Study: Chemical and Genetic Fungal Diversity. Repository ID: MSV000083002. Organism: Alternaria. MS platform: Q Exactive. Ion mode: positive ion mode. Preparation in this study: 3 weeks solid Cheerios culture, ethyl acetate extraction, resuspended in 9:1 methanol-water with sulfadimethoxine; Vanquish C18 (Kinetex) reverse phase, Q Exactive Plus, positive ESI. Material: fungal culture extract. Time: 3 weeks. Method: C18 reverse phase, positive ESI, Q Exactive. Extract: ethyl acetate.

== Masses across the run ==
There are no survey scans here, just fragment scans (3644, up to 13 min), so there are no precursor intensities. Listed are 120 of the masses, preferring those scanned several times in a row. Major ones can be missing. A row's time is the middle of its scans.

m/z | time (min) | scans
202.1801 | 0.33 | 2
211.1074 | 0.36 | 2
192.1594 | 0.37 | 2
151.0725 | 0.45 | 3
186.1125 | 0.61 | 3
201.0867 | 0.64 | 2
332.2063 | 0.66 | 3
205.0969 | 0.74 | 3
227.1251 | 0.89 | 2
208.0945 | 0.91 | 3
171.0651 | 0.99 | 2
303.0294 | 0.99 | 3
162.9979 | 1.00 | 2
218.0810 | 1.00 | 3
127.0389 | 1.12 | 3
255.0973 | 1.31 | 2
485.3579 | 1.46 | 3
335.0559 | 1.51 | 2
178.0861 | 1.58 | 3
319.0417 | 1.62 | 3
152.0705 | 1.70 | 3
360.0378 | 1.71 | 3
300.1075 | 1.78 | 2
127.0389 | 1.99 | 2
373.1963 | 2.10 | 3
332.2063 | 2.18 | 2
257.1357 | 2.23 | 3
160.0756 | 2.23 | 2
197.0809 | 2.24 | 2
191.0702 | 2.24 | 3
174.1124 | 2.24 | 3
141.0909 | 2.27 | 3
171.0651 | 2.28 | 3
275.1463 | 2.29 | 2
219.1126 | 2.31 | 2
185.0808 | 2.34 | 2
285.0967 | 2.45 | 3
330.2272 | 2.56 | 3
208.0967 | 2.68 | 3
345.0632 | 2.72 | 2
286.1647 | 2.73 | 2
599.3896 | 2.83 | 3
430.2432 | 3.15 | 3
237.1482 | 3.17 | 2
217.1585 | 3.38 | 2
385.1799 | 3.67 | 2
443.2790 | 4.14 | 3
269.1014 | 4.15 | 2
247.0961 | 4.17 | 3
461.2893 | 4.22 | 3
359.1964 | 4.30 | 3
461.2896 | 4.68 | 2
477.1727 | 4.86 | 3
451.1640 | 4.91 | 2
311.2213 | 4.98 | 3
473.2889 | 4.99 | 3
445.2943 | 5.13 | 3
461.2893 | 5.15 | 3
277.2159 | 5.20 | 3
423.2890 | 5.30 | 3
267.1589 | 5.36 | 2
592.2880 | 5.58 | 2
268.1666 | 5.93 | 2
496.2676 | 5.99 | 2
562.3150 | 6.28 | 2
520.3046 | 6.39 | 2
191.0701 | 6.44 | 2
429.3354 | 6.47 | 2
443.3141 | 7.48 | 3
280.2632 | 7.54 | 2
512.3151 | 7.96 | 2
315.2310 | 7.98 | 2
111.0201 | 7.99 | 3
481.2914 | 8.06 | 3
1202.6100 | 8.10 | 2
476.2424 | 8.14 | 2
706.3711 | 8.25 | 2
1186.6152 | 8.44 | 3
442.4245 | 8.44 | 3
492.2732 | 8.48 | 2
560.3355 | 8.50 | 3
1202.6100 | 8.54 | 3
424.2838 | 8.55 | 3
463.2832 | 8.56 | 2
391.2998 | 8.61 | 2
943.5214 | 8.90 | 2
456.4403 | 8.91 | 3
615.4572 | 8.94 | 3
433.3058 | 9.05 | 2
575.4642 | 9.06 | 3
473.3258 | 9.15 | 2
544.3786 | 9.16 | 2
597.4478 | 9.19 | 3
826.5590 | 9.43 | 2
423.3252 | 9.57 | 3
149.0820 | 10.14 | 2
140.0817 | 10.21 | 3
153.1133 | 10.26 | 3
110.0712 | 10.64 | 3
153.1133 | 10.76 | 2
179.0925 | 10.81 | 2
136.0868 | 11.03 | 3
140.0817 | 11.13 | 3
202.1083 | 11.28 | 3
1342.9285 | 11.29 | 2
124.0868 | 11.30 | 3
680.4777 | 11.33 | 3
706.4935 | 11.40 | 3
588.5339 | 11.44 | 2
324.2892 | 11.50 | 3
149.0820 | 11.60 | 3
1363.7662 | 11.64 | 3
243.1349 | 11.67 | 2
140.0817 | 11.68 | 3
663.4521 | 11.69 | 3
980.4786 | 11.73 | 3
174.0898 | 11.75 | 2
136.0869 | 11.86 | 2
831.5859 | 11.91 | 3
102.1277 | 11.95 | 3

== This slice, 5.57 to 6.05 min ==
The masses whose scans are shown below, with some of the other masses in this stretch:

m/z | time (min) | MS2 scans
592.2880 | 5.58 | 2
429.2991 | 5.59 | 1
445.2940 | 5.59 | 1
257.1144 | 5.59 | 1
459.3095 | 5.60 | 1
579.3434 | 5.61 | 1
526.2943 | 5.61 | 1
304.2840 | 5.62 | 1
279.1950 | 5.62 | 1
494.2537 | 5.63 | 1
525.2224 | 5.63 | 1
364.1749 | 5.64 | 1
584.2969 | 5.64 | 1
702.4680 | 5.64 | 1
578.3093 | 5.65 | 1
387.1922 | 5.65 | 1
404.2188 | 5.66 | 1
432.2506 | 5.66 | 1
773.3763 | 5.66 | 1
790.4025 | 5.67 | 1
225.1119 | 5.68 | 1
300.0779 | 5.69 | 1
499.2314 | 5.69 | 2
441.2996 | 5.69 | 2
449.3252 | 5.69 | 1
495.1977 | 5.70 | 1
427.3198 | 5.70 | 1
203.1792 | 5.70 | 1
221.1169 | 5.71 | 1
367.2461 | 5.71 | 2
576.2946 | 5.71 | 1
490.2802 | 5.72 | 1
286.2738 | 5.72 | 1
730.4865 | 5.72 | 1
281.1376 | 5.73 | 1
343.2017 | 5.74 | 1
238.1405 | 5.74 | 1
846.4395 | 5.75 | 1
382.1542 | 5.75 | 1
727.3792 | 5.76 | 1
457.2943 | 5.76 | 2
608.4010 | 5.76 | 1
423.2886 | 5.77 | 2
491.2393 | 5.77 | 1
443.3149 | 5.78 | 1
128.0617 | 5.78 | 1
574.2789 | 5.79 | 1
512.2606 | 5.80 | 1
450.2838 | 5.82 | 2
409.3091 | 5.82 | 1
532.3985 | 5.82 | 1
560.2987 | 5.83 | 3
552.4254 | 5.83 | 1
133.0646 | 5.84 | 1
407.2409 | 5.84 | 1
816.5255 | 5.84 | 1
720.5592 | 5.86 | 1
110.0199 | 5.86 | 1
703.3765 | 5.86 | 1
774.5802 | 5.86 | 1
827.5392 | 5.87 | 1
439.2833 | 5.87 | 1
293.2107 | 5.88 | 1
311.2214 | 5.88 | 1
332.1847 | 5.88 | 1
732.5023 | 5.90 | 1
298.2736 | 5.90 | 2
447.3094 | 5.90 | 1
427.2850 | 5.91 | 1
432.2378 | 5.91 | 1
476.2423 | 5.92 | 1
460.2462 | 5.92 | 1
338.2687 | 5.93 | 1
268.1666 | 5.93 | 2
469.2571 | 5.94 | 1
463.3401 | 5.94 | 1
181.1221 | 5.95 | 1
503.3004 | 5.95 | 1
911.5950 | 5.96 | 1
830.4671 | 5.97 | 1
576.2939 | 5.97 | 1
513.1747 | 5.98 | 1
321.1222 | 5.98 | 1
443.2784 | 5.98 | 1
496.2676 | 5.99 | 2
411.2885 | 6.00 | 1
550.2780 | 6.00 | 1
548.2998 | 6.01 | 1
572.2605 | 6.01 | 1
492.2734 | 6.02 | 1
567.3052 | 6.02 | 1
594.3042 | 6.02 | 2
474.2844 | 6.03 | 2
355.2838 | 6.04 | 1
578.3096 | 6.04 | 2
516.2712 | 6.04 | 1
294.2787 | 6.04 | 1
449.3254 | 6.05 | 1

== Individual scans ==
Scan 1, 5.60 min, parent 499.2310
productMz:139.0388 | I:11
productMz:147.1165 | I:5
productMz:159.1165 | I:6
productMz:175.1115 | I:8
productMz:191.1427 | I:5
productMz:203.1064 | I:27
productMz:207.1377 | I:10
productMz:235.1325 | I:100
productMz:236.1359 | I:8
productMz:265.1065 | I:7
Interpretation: The ion is C28H35O8+.
Assigned peaks: 139.0388 = C7H7O3+ | 147.1165 = C11H15+ | 159.1165 = C12H15+ | 175.1115 = C12H15O+ | 191.1427 = C13H19O+ | 203.1064 = C13H15O2+ | 207.1377 = C13H19O2+ | 235.1325 = C14H19O3+ | 265.1065 = C14H17O5+

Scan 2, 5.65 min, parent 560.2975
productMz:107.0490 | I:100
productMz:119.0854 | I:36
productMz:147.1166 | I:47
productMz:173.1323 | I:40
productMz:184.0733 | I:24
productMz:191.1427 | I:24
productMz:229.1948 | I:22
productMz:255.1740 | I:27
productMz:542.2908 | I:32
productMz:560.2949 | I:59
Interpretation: Ranked ion formulas (unconfirmed): C27H47NO9P+ 0.74; C29H42N3O8+ 0.13. The first would be C27H46NO9P as [M+H]+. Under C27H47NO9P+: peaks explained: 255.1740 C18H23O+, 229.1948 C17H25+, 191.1427 C13H19O+, 184.0733 C5H15NO4P+, 173.1323 C13H17+, 147.1166 C11H15+, 119.0854 C9H11+, 107.0490 C7H7O+.

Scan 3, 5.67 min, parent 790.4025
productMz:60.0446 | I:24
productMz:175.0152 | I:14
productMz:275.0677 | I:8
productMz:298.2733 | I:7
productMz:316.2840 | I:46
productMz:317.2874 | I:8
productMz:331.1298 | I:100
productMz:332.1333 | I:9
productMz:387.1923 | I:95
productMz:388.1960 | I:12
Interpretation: Low-mass fragments fit 60.0446 C2H6NO+.

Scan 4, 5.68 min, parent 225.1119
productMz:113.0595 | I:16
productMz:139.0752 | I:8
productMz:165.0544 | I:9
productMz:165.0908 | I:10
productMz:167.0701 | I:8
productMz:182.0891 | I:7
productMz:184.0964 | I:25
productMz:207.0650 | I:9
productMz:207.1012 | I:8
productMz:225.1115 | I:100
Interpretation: The ion is C12H17O4+.
Assigned peaks: 113.0595 = C6H9O2+ | 139.0752 = C8H11O2+ | 165.0544 = C9H9O3+ | 165.0908 = C10H13O2+ | 167.0701 = C9H11O3+ | 207.1012 = C12H15O3+ | 225.1115 = precursor

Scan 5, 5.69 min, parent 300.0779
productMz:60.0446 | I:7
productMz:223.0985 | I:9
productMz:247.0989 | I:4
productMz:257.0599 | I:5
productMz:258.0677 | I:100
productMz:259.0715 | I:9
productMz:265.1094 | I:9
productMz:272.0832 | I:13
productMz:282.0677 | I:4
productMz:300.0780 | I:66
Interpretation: Ion C17H15ClNO2+, likely [M+H]+ of C17H14ClNO2; structure open.
Chance of each structure for C17H14ClNO2 [M+H]+: 1-[1-(3-chlorophenyl)-5-hydroxy-2-methylindol-3-yl]ethanone, CC(=O)c1c(C)n(-c2cccc(Cl)c2)c2ccc(O)cc12: 0.21 | 1-[1-(4-chlorophenyl)-5-hydroxy-2-methylindol-3-yl]ethanone, CC(=O)c1c(C)n(-c2ccc(Cl)cc2)c2ccc(O)cc12: 0.03 | not listed: 0.76
Assigned peaks: 60.0446 = C2H6NO+ | 258.0677 = C15H13ClNO+ | 272.0832 = C16H15ClNO+ | 282.0677 = C17H13ClNO+ | 300.0780 = precursor

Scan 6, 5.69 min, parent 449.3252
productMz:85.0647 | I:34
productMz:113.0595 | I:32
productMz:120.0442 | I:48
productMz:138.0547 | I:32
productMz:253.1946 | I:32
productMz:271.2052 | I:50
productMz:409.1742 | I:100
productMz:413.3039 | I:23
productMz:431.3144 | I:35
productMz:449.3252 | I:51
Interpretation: Tentative composition C27H45O5+.

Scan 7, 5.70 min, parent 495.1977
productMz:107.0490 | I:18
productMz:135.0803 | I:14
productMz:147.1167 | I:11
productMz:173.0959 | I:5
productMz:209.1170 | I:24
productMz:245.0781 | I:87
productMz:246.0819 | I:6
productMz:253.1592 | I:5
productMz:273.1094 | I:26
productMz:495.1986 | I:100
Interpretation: Tentative composition C26H32NaO8+.
Assigned peaks: 107.0490 = C7H7O+ | 135.0803 = C9H11O+ | 147.1167 = C11H15+ | 173.0959 = C12H13O+ | 209.1170 = C12H17O3+ | 245.0781 = C12H14NaO4+ | 253.1592 = C18H21O+ | 273.1094 = C14H18NaO4+ | 495.1986 = precursor

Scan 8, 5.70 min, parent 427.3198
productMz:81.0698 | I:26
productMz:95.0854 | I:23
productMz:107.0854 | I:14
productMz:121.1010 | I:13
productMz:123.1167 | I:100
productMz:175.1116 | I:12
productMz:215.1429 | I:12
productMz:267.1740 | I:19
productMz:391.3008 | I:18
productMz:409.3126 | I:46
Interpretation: The ion is C28H43O3+. Likely class: Steroids and steroid derivatives.
Chance of each structure for C28H42O3 [M+H]+: C=C(C=CC(C)C1CCC2C1(C)CCC1C23C=CC2(CC(O)CCC12C)OO3)C(C)C: 0.11 | not listed: 0.89
Assigned peaks: 81.0698 = C6H9+ | 95.0854 = C7H11+ | 107.0854 = C8H11+ | 123.1167 = C9H15+ | 175.1116 = C12H15O+ | 215.1429 = C15H19O+ | 267.1740 = C19H23O+

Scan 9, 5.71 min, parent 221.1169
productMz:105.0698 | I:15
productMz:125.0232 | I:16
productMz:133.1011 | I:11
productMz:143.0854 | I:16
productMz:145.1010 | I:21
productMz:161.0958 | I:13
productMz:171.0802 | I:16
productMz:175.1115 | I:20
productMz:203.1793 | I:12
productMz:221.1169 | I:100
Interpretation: Ion C13H17O3+, likely [M+H]+ of C13H16O3; structure open.
Assigned peaks: 105.0698 = C8H9+ | 125.0232 = C6H5O3+ | 133.1011 = C10H13+ | 143.0854 = C11H11+ | 145.1010 = C11H13+ | 161.0958 = C11H13O+ | 171.0802 = C12H11O+ | 175.1115 = C12H15O+ | 221.1169 = precursor

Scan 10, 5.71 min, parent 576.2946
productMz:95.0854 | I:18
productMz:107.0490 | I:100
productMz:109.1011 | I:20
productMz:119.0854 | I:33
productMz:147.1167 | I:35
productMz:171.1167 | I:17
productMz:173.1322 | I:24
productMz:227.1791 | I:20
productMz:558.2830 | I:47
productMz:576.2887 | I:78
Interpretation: Losses from the precursor: H2O to 558.2830. Ranked ion formulas (unconfirmed): C34H42NO7+ 0.80; C26H46N3O9S+ 0.20. Under C34H42NO7+: assigned product ions: 558.2830 C34H40NO6+, 227.1791 C17H23+, 173.1322 C13H17+, 171.1167 C13H15+, 147.1167 C11H15+, 119.0854 C9H11+, 109.1011 C8H13+, 107.0490 C7H7O+, 95.0854 C7H11+.

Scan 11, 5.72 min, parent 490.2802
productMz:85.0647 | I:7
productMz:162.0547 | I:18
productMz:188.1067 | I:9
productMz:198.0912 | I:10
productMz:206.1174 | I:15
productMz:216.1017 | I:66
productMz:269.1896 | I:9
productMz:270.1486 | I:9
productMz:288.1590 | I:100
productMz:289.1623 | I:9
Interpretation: Tentative composition C27H40NO7+. This scan alone may not settle the call.
Assigned peaks: 85.0647 = C5H9O+ | 162.0547 = C9H8NO2+ | 188.1067 = C12H14NO+ | 198.0912 = C13H12NO+ | 206.1174 = C12H16NO2+ | 216.1017 = C13H14NO2+ | 269.1896 = C19H25O+ | 270.1486 = C17H20NO2+ | 288.1590 = C17H22NO3+

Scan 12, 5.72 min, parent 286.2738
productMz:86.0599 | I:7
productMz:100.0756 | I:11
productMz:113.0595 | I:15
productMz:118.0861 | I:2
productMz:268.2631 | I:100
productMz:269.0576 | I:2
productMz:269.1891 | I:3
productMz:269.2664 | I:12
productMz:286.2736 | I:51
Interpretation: Ion C17H36NO2+, likely [M+H]+ of C17H35NO2; structure open.
Assigned peaks: 86.0599 = C4H8NO+ | 100.0756 = C5H10NO+ | 113.0595 = C6H9O2+ | 268.2631 = C17H34NO+ | 286.2736 = precursor

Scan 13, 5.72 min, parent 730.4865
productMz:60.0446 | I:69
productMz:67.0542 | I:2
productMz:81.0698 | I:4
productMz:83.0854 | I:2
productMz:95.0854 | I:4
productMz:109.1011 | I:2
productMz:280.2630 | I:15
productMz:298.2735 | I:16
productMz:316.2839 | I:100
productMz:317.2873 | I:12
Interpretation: Low-mass fragments fit 60.0446 C2H6NO+. Ranked ion formulas (unconfirmed): C42H68NO9+ 0.22.

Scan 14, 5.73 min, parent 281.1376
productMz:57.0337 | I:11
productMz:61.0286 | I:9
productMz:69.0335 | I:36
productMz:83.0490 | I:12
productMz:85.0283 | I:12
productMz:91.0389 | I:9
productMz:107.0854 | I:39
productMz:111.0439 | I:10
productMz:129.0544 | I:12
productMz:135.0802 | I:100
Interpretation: The ion is C15H21O5+.
Chance of each structure for C15H22O6 [M+H-H2O]+: Cc1ccc(C2OC(CO)C(O)C(C(O)CO)O2)cc1C: 0.27 | Cc1ccc(C2OCC(O)C(C(O)C(O)CO)O2)cc1C: 0.09 | Cc1ccc(C2OCC(O)C(C(O)C(O)CO)O2)c(C)c1: 0.07 | not listed: 0.57
Assigned peaks: 57.0337 = C3H5O+ | 61.0286 = C2H5O2+ | 69.0335 = C4H5O+ | 83.0490 = C5H7O+ | 85.0283 = C4H5O2+ | 91.0389 = C3H7O3+ | 107.0854 = C8H11+ | 111.0439 = C6H7O2+ | 129.0544 = C6H9O3+ | 135.0802 = C9H11O+

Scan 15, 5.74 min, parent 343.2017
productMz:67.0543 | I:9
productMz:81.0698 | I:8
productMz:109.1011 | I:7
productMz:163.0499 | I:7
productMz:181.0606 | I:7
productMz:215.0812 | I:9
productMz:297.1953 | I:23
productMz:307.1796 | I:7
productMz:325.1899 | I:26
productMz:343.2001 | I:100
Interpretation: Ion C20H27N2O3+, likely [M+H]+ of C20H26N2O3; structure open.
Assigned peaks: 67.0543 = C5H7+ | 81.0698 = C6H9+ | 109.1011 = C8H13+ | 163.0499 = C8H7N2O2+ | 181.0606 = C8H9N2O3+ | 215.0812 = C12H11N2O2+ | 297.1953 = C19H25N2O+ | 307.1796 = C20H23N2O+ | 325.1899 = C20H25N2O2+ | 343.2001 = precursor

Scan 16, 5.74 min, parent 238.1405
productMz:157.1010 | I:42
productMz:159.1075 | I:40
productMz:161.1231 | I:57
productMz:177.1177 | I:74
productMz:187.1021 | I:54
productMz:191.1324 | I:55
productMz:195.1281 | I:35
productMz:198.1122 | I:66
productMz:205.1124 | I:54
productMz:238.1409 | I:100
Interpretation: No annotation.

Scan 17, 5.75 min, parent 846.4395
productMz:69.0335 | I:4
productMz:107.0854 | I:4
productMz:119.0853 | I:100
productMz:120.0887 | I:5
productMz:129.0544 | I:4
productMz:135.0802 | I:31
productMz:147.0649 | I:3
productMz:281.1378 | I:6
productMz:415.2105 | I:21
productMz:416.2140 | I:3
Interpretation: Tentatively Dimethyldibenzylidene sorbitol, Cc1ccc(C2OC3COC(c4ccc(C)c(C)c4)OC3C(C(O)CO)O2)cc1C or a related isomer (C24H30O6, [2M+NH4]+). Another ion of the same compound would help confirm this.
Assigned peaks: 119.0853 = C9H11+ | 135.0802 = C9H11O+ | 281.1378 = C15H21O5+ | 415.2105 = C24H31O6+

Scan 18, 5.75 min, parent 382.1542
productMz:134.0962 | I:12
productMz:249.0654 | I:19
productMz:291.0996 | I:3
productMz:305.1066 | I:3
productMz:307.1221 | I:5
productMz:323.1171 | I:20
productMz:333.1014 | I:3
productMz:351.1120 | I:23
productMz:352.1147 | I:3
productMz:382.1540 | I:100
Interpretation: [M+H]+ of C24H19N3O2. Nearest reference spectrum Benzomalvin-A, CN1C(=O)c2ccccc2-n2c(nc3ccccc3c2=O)C1Cc1ccccc1; the fit is partial, so an isomer is as likely.
Assigned peaks: 134.0962 = C9H12N+ | 249.0654 = C15H9N2O2+ | 291.0996 = C17H13N3O2+• | 305.1066 = C22H13N2+ | 307.1221 = C22H15N2+ | 323.1171 = C22H15N2O+ | 333.1014 = C23H13N2O+ | 351.1120 = C23H15N2O2+ | 382.1540 = precursor

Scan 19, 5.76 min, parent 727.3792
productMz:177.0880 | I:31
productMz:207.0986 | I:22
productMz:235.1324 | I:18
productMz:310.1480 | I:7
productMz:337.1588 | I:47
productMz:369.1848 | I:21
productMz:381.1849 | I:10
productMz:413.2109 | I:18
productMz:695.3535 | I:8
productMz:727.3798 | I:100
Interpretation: Tentative composition C27H52N12NaO10+.
Chance of each structure for C27H52N12O10 [M+Na]+: COCN(COC)c1nc(N(COC)COC)nc(N(COC)CN(COC)c2nc(N(COC)COC)nc(N(COC)COC)n2)n1: 0.46 | not listed: 0.54
Assigned peaks: 235.1324 = C14H19O3+ | 310.1480 = C11H21N5NaO4+ | 695.3535 = C26H48N12NaO9+ | 727.3798 = precursor

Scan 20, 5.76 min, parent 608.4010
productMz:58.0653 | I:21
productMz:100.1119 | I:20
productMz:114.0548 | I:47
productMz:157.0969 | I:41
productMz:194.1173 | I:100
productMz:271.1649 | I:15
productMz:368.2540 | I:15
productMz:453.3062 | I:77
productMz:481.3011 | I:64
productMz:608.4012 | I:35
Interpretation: Ion C31H54N5O7+, likely [M+H]+ of C31H53N5O7; structure open. Likely class: Peptidomimetics.
Chance of each structure for C31H53N5O7 [M+H]+: CCC(C)C1NC(=O)C2CCCN2C(=O)C(C(C)CC)OC(=O)CCNC(=O)C(C)N(C)C(=O)C(C(C)CC)N(C)C1=O: 0.07 | CCC(C)C1N=C(O)C2CCCN2C(=O)C(CC(C)C)OC(=O)CCN=C(O)C(C)N(C)C(=O)C(C(C)CC)N(C)C1=O: 0.06 | not listed: 0.87
Assigned peaks: 58.0653 = C3H8N+ | 100.1119 = C6H14N+ | 114.0548 = C5H8NO2+ | 157.0969 = C7H13N2O2+ | 194.1173 = C11H16NO2+ | 271.1649 = C13H23N2O4+ | 368.2540 = C19H34N3O4+ | 453.3062 = C23H41N4O5+ | 481.3011 = C24H41N4O6+ | 608.4012 = precursor

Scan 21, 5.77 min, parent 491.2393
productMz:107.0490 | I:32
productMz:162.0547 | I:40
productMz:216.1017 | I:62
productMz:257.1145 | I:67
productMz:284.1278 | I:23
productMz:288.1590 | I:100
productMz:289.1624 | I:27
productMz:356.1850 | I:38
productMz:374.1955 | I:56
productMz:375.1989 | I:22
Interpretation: Tentative composition C28H36NaO6+. Another ion of the same compound would help confirm this.

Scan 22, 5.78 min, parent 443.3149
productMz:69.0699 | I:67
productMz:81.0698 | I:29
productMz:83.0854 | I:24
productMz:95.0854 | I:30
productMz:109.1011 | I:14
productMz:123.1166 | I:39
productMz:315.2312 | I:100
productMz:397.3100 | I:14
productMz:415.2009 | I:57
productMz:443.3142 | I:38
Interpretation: The ion is C28H43O4+.
Assigned peaks: 69.0699 = C5H9+ | 81.0698 = C6H9+ | 83.0854 = C6H11+ | 95.0854 = C7H11+ | 109.1011 = C8H13+ | 123.1166 = C9H15+ | 315.2312 = C21H31O2+ | 397.3100 = C27H41O2+ | 443.3142 = precursor

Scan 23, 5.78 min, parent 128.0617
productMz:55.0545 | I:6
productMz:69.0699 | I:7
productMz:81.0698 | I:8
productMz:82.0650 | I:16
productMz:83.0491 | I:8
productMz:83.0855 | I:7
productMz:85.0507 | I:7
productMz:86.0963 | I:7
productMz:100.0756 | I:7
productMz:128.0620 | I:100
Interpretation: No confident match or formula.

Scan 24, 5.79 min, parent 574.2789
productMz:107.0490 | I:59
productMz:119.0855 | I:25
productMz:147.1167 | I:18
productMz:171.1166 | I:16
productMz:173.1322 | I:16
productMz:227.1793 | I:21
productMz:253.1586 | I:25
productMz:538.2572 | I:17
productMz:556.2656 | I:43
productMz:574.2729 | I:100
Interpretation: Losses from the precursor: 2 H2O to 538.2572. Low-mass fragments fit 173.1322 C13H17+, 171.1166 C13H15+, 147.1167 C11H15+, 119.0855 C9H11+, 107.0490 C7H7O+.

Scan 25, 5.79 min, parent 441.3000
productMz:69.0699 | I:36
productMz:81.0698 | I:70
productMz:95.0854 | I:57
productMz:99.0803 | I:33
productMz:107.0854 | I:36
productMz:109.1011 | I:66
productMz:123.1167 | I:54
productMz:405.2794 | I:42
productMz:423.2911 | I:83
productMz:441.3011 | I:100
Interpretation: The ion is C28H41O4+.
Assigned peaks: 69.0699 = C5H9+ | 81.0698 = C6H9+ | 95.0854 = C7H11+ | 99.0803 = C6H11O+ | 107.0854 = C8H11+ | 109.1011 = C8H13+ | 123.1167 = C9H15+ | 405.2794 = C28H37O2+ | 441.3011 = precursor

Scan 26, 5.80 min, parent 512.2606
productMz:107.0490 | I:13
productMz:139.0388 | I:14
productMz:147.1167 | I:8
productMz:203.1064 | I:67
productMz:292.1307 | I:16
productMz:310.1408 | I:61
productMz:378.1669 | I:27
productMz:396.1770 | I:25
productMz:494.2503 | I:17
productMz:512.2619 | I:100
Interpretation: Tentative composition C27H39NNaO7+. Another ion of the same compound would help confirm this.
Assigned peaks: 107.0490 = C7H7O+ | 139.0388 = C7H7O3+ | 147.1167 = C11H15+ | 203.1064 = C13H15O2+ | 292.1307 = C17H19NNaO2+ | 310.1408 = C17H21NNaO3+ | 378.1669 = C21H25NNaO4+ | 396.1770 = C21H27NNaO5+ | 494.2503 = C27H37NNaO6+ | 512.2619 = precursor

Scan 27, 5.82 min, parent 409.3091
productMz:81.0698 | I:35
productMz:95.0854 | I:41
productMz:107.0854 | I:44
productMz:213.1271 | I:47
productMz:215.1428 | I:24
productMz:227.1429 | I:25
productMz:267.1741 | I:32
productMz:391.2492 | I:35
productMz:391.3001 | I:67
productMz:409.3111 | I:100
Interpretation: Tentative composition C28H41O2+.
Assigned peaks: 81.0698 = C6H9+ | 95.0854 = C7H11+ | 107.0854 = C8H11+ | 213.1271 = C15H17O+ | 215.1428 = C15H19O+ | 227.1429 = C16H19O+ | 267.1741 = C19H23O+ | 391.3001 = C28H39O+ | 409.3111 = precursor

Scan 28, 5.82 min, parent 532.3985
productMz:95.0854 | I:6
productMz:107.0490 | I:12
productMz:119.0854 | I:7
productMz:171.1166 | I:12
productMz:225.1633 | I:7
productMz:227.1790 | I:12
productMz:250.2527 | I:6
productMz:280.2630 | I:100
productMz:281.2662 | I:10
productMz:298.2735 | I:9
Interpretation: Tentative composition C32H54NO5+.
Assigned peaks: 95.0854 = C7H11+ | 107.0490 = C7H7O+ | 119.0854 = C9H11+ | 171.1166 = C13H15+ | 225.1633 = C17H21+ | 227.1790 = C17H23+ | 250.2527 = C17H32N+ | 280.2630 = C18H34NO+ | 298.2735 = C18H36NO2+

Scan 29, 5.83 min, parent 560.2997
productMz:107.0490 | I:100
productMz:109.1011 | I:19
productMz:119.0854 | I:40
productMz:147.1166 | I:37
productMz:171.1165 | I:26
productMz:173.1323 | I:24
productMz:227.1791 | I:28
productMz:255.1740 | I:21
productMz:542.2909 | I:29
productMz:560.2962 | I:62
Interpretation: Ranked ion formulas (unconfirmed): C34H42NO6+ 0.79; C26H46N3O8S+ 0.19. Under C34H42NO6+: assigned ions: 542.2909 C34H40NO5+, 255.1740 C18H23O+, 227.1791 C17H23+, 173.1323 C13H17+, 171.1165 C13H15+, 147.1166 C11H15+, 119.0854 C9H11+, 109.1011 C8H13+, 107.0490 C7H7O+.

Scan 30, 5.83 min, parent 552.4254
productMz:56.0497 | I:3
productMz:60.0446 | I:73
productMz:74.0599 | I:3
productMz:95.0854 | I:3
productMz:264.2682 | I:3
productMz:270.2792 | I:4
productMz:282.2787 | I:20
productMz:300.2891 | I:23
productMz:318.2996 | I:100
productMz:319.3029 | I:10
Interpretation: Ion C32H58NO6+, likely [M+H]+ of C32H57NO6; structure open.
Assigned peaks: 60.0446 = C2H6NO+ | 282.2787 = C18H36NO+ | 300.2891 = C18H38NO2+ | 318.2996 = C18H40NO3+

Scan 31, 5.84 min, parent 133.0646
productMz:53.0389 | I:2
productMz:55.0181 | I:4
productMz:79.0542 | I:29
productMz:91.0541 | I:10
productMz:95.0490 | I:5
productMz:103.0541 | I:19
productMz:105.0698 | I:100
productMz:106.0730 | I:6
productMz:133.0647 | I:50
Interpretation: The ion is C9H9O+.
Assigned peaks: 55.0181 = C3H3O+ | 79.0542 = C6H7+ | 91.0541 = C7H7+ | 95.0490 = C6H7O+ | 103.0541 = C8H7+ | 105.0698 = C8H9+ | 133.0647 = precursor

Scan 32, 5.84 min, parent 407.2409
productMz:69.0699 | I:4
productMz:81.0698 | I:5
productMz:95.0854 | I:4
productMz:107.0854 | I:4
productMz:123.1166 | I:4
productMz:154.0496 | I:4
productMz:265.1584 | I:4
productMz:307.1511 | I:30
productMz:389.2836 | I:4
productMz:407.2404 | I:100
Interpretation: Low-mass fragments fit 154.0496 C7H8NO3+, 123.1166 C9H15+, 107.0854 C8H11+, 95.0854 C7H11+, 81.0698 C6H9+, 69.0699 C5H9+.

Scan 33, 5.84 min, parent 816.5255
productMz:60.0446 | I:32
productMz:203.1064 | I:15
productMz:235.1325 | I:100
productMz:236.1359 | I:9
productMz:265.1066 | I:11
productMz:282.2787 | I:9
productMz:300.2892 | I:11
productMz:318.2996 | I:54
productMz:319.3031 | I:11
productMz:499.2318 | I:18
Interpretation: Low-mass fragments fit 60.0446 C2H6NO+.

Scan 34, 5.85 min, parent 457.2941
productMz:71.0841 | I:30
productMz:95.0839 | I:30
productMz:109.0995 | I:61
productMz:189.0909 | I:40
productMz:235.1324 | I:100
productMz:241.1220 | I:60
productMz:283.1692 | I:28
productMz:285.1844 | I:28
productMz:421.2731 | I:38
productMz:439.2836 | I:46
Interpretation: The ion is C28H41O5+. Likely class: Steroids and steroid derivatives.
Assigned peaks: 189.0909 = C12H13O2+ | 235.1324 = C14H19O3+ | 241.1220 = C16H17O2+ | 283.1692 = C19H23O2+ | 285.1844 = C19H25O2+ | 421.2731 = C28H37O3+ | 439.2836 = C28H39O4+

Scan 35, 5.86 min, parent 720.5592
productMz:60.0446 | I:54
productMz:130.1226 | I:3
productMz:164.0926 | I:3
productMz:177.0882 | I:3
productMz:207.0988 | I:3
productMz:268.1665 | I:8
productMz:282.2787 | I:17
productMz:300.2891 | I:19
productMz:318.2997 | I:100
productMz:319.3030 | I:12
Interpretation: Low-mass fragments fit 60.0446 C2H6NO+. Ranked ion formulas (unconfirmed): C39H78NO10+ 0.20.

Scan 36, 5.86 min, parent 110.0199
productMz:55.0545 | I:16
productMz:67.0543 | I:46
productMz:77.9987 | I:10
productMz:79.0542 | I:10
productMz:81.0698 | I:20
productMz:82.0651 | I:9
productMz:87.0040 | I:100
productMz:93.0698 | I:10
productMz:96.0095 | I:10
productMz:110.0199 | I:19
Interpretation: No annotation.

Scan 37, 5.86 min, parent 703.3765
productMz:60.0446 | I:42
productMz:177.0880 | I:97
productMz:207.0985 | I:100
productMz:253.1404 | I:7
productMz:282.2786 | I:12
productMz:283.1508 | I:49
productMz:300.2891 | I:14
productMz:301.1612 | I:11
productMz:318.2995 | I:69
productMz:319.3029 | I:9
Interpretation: Low-mass fragments fit 60.0446 C2H6NO+. Ranked ion formulas (unconfirmed): C35H56N2NaO11+ 0.22.

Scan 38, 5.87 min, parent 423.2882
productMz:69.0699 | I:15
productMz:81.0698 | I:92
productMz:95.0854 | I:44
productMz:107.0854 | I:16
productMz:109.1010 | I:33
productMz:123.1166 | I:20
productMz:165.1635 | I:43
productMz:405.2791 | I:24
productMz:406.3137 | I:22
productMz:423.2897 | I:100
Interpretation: The ion is C28H39O3+.
Assigned peaks: 69.0699 = C5H9+ | 81.0698 = C6H9+ | 95.0854 = C7H11+ | 107.0854 = C8H11+ | 109.1010 = C8H13+ | 123.1166 = C9H15+ | 165.1635 = C12H21+ | 405.2791 = C28H37O2+ | 423.2897 = precursor

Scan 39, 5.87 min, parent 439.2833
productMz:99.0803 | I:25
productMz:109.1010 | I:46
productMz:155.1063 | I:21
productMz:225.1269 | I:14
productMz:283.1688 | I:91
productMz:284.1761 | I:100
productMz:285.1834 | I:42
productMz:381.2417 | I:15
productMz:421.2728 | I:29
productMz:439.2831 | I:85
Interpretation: The ion is C28H39O4+.
Assigned peaks: 99.0803 = C6H11O+ | 109.1010 = C8H13+ | 155.1063 = C9H15O2+ | 225.1269 = C16H17O+ | 283.1688 = C19H23O2+ | 284.1761 = C19H24O2+• | 381.2417 = C25H33O3+ | 421.2728 = C28H37O3+ | 439.2831 = precursor

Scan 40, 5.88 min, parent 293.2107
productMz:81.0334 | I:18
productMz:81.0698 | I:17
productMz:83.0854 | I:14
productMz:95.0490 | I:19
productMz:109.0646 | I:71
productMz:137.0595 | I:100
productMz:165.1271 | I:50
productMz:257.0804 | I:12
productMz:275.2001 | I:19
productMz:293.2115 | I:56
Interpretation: The ion is C18H29O3+.
Assigned peaks: 81.0334 = C5H5O+ | 81.0698 = C6H9+ | 83.0854 = C6H11+ | 95.0490 = C6H7O+ | 109.0646 = C7H9O+ | 137.0595 = C8H9O2+ | 165.1271 = C11H17O+ | 275.2001 = C18H27O2+ | 293.2115 = precursor

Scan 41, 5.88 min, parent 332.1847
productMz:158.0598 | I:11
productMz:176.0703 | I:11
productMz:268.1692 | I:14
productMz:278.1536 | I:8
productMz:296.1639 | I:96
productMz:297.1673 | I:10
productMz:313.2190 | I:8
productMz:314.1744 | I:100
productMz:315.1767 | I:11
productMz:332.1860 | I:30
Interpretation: The ion is C19H26NO4+.
Assigned peaks: 158.0598 = C10H8NO+ | 176.0703 = C10H10NO2+ | 268.1692 = C18H22NO+ | 278.1536 = C19H20NO+ | 296.1639 = C19H22NO2+ | 314.1744 = C19H24NO3+ | 332.1860 = precursor

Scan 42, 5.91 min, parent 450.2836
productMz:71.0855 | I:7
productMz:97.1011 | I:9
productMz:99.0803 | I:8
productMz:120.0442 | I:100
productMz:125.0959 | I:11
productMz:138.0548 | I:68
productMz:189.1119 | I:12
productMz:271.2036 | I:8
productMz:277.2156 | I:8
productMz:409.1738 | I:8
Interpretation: Ion C25H40NO6+, likely [M+H]+ of C25H39NO6; structure open.
Assigned peaks: 71.0855 = C5H11+ | 97.1011 = C7H13+ | 99.0803 = C6H11O+ | 120.0442 = C7H6NO+ | 125.0959 = C8H13O+ | 138.0548 = C7H8NO2+ | 189.1119 = C9H17O4+ | 277.2156 = C18H29O2+

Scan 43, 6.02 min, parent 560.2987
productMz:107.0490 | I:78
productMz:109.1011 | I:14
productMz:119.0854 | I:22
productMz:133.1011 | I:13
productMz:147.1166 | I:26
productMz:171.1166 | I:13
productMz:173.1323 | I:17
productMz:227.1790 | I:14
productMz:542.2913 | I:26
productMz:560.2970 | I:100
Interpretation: Tentative composition C34H42NO6+.
Assigned peaks: 107.0490 = C7H7O+ | 109.1011 = C8H13+ | 119.0854 = C9H11+ | 133.1011 = C10H13+ | 147.1166 = C11H15+ | 171.1166 = C13H15+ | 173.1323 = C13H17+ | 227.1790 = C17H23+ | 542.2913 = C34H40NO5+ | 560.2970 = precursor

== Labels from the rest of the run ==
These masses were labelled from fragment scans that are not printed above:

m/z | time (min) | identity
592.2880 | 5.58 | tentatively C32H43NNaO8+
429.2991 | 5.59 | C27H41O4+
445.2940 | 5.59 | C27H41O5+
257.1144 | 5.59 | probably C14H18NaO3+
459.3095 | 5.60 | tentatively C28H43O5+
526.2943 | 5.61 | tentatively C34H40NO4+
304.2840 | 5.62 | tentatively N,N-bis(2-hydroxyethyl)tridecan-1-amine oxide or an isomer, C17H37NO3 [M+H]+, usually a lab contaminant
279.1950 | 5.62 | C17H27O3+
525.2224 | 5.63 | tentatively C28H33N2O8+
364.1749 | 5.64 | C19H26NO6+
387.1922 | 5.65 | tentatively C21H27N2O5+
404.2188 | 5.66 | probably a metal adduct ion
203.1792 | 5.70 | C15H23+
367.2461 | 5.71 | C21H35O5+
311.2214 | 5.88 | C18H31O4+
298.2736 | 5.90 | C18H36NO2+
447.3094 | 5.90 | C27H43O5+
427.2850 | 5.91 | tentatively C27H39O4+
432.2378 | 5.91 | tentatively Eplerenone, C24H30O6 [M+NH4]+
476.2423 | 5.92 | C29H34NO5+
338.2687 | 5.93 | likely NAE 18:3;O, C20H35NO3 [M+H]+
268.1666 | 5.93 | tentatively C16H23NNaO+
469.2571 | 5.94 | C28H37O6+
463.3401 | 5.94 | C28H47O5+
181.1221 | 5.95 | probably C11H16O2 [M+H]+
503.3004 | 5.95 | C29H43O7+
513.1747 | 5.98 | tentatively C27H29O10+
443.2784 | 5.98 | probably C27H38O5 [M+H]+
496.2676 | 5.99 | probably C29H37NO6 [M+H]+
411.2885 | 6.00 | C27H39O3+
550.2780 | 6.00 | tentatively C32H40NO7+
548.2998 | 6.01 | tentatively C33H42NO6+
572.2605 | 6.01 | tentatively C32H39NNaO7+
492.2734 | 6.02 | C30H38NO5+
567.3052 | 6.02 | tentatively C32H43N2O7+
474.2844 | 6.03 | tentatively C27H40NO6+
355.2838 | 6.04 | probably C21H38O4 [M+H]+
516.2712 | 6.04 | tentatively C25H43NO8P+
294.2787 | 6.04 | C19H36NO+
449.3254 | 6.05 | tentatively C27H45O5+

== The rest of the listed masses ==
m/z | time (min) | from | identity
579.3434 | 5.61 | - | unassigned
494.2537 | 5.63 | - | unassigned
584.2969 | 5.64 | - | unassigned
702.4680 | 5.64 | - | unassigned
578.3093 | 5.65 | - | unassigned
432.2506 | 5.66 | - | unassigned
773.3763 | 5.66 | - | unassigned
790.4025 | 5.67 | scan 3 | unassigned
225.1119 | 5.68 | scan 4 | C12H17O4+
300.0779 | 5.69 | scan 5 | probably C17H14ClNO2 [M+H]+
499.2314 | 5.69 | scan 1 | C28H35O8+
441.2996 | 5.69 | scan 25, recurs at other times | C28H41O4+ (perhaps background, or a peak's tail)
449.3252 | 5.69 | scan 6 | tentatively C27H45O5+
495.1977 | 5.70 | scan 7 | tentatively C26H32NaO8+
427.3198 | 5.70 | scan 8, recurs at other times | C28H43O3+ (perhaps background, or a peak's tail)
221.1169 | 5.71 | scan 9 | probably C13H16O3 [M+H]+
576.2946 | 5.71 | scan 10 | unassigned
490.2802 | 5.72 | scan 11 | tentatively C27H40NO7+
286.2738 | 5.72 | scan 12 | probably C17H35NO2 [M+H]+
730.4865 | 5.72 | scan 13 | unassigned
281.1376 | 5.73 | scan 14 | C15H21O5+
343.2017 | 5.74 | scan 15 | probably C20H26N2O3 [M+H]+
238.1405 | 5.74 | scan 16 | unassigned
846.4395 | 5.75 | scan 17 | tentatively Dimethyldibenzylidene sorbitol or an isomer, C24H30O6 [2M+NH4]+
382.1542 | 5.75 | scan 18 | tentatively Benzomalvin-A or an isomer, C24H19N3O2 [M+H]+
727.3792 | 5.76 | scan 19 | tentatively C27H52N12NaO10+
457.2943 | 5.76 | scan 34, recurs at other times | C28H41O5+ (perhaps background, or a peak's tail)
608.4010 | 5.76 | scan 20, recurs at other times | probably C31H53N5O7 [M+H]+ (perhaps background, or a peak's tail)
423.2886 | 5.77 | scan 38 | C28H39O3+
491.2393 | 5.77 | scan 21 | tentatively C28H36NaO6+
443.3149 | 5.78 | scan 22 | C28H43O4+
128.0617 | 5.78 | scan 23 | unassigned
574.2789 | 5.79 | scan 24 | unassigned
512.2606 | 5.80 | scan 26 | tentatively C27H39NNaO7+
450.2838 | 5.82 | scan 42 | probably C25H39NO6 [M+H]+
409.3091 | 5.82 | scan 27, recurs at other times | tentatively C28H41O2+ (perhaps background, or a peak's tail)
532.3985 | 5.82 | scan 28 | tentatively C32H54NO5+
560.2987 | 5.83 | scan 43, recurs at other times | tentatively C34H42NO6+ (perhaps background, or a peak's tail)
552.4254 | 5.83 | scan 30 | probably C32H57NO6 [M+H]+
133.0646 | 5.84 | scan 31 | C9H9O+
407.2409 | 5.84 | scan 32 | unassigned
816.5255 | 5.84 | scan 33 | unassigned
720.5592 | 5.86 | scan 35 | unassigned
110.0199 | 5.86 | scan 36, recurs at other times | unassigned (perhaps background, or a peak's tail)
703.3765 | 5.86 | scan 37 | unassigned
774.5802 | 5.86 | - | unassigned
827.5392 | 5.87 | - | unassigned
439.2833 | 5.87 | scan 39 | C28H39O4+
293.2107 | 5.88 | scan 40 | C18H29O3+
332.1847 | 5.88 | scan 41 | C19H26NO4+
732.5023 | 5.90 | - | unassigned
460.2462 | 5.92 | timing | probably [M+H-2H2O]+ of the molecule that gives 496.2676 (C29H37NO6)
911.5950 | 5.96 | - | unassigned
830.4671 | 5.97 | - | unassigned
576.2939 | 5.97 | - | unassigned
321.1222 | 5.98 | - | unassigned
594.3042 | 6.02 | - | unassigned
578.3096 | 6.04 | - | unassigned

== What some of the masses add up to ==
- At 5.99 min, 2 masses probably come from one molecule, C29H37NO6: 496.2676 [M+H]+ and 460.2462 [M+H-2H2O]+.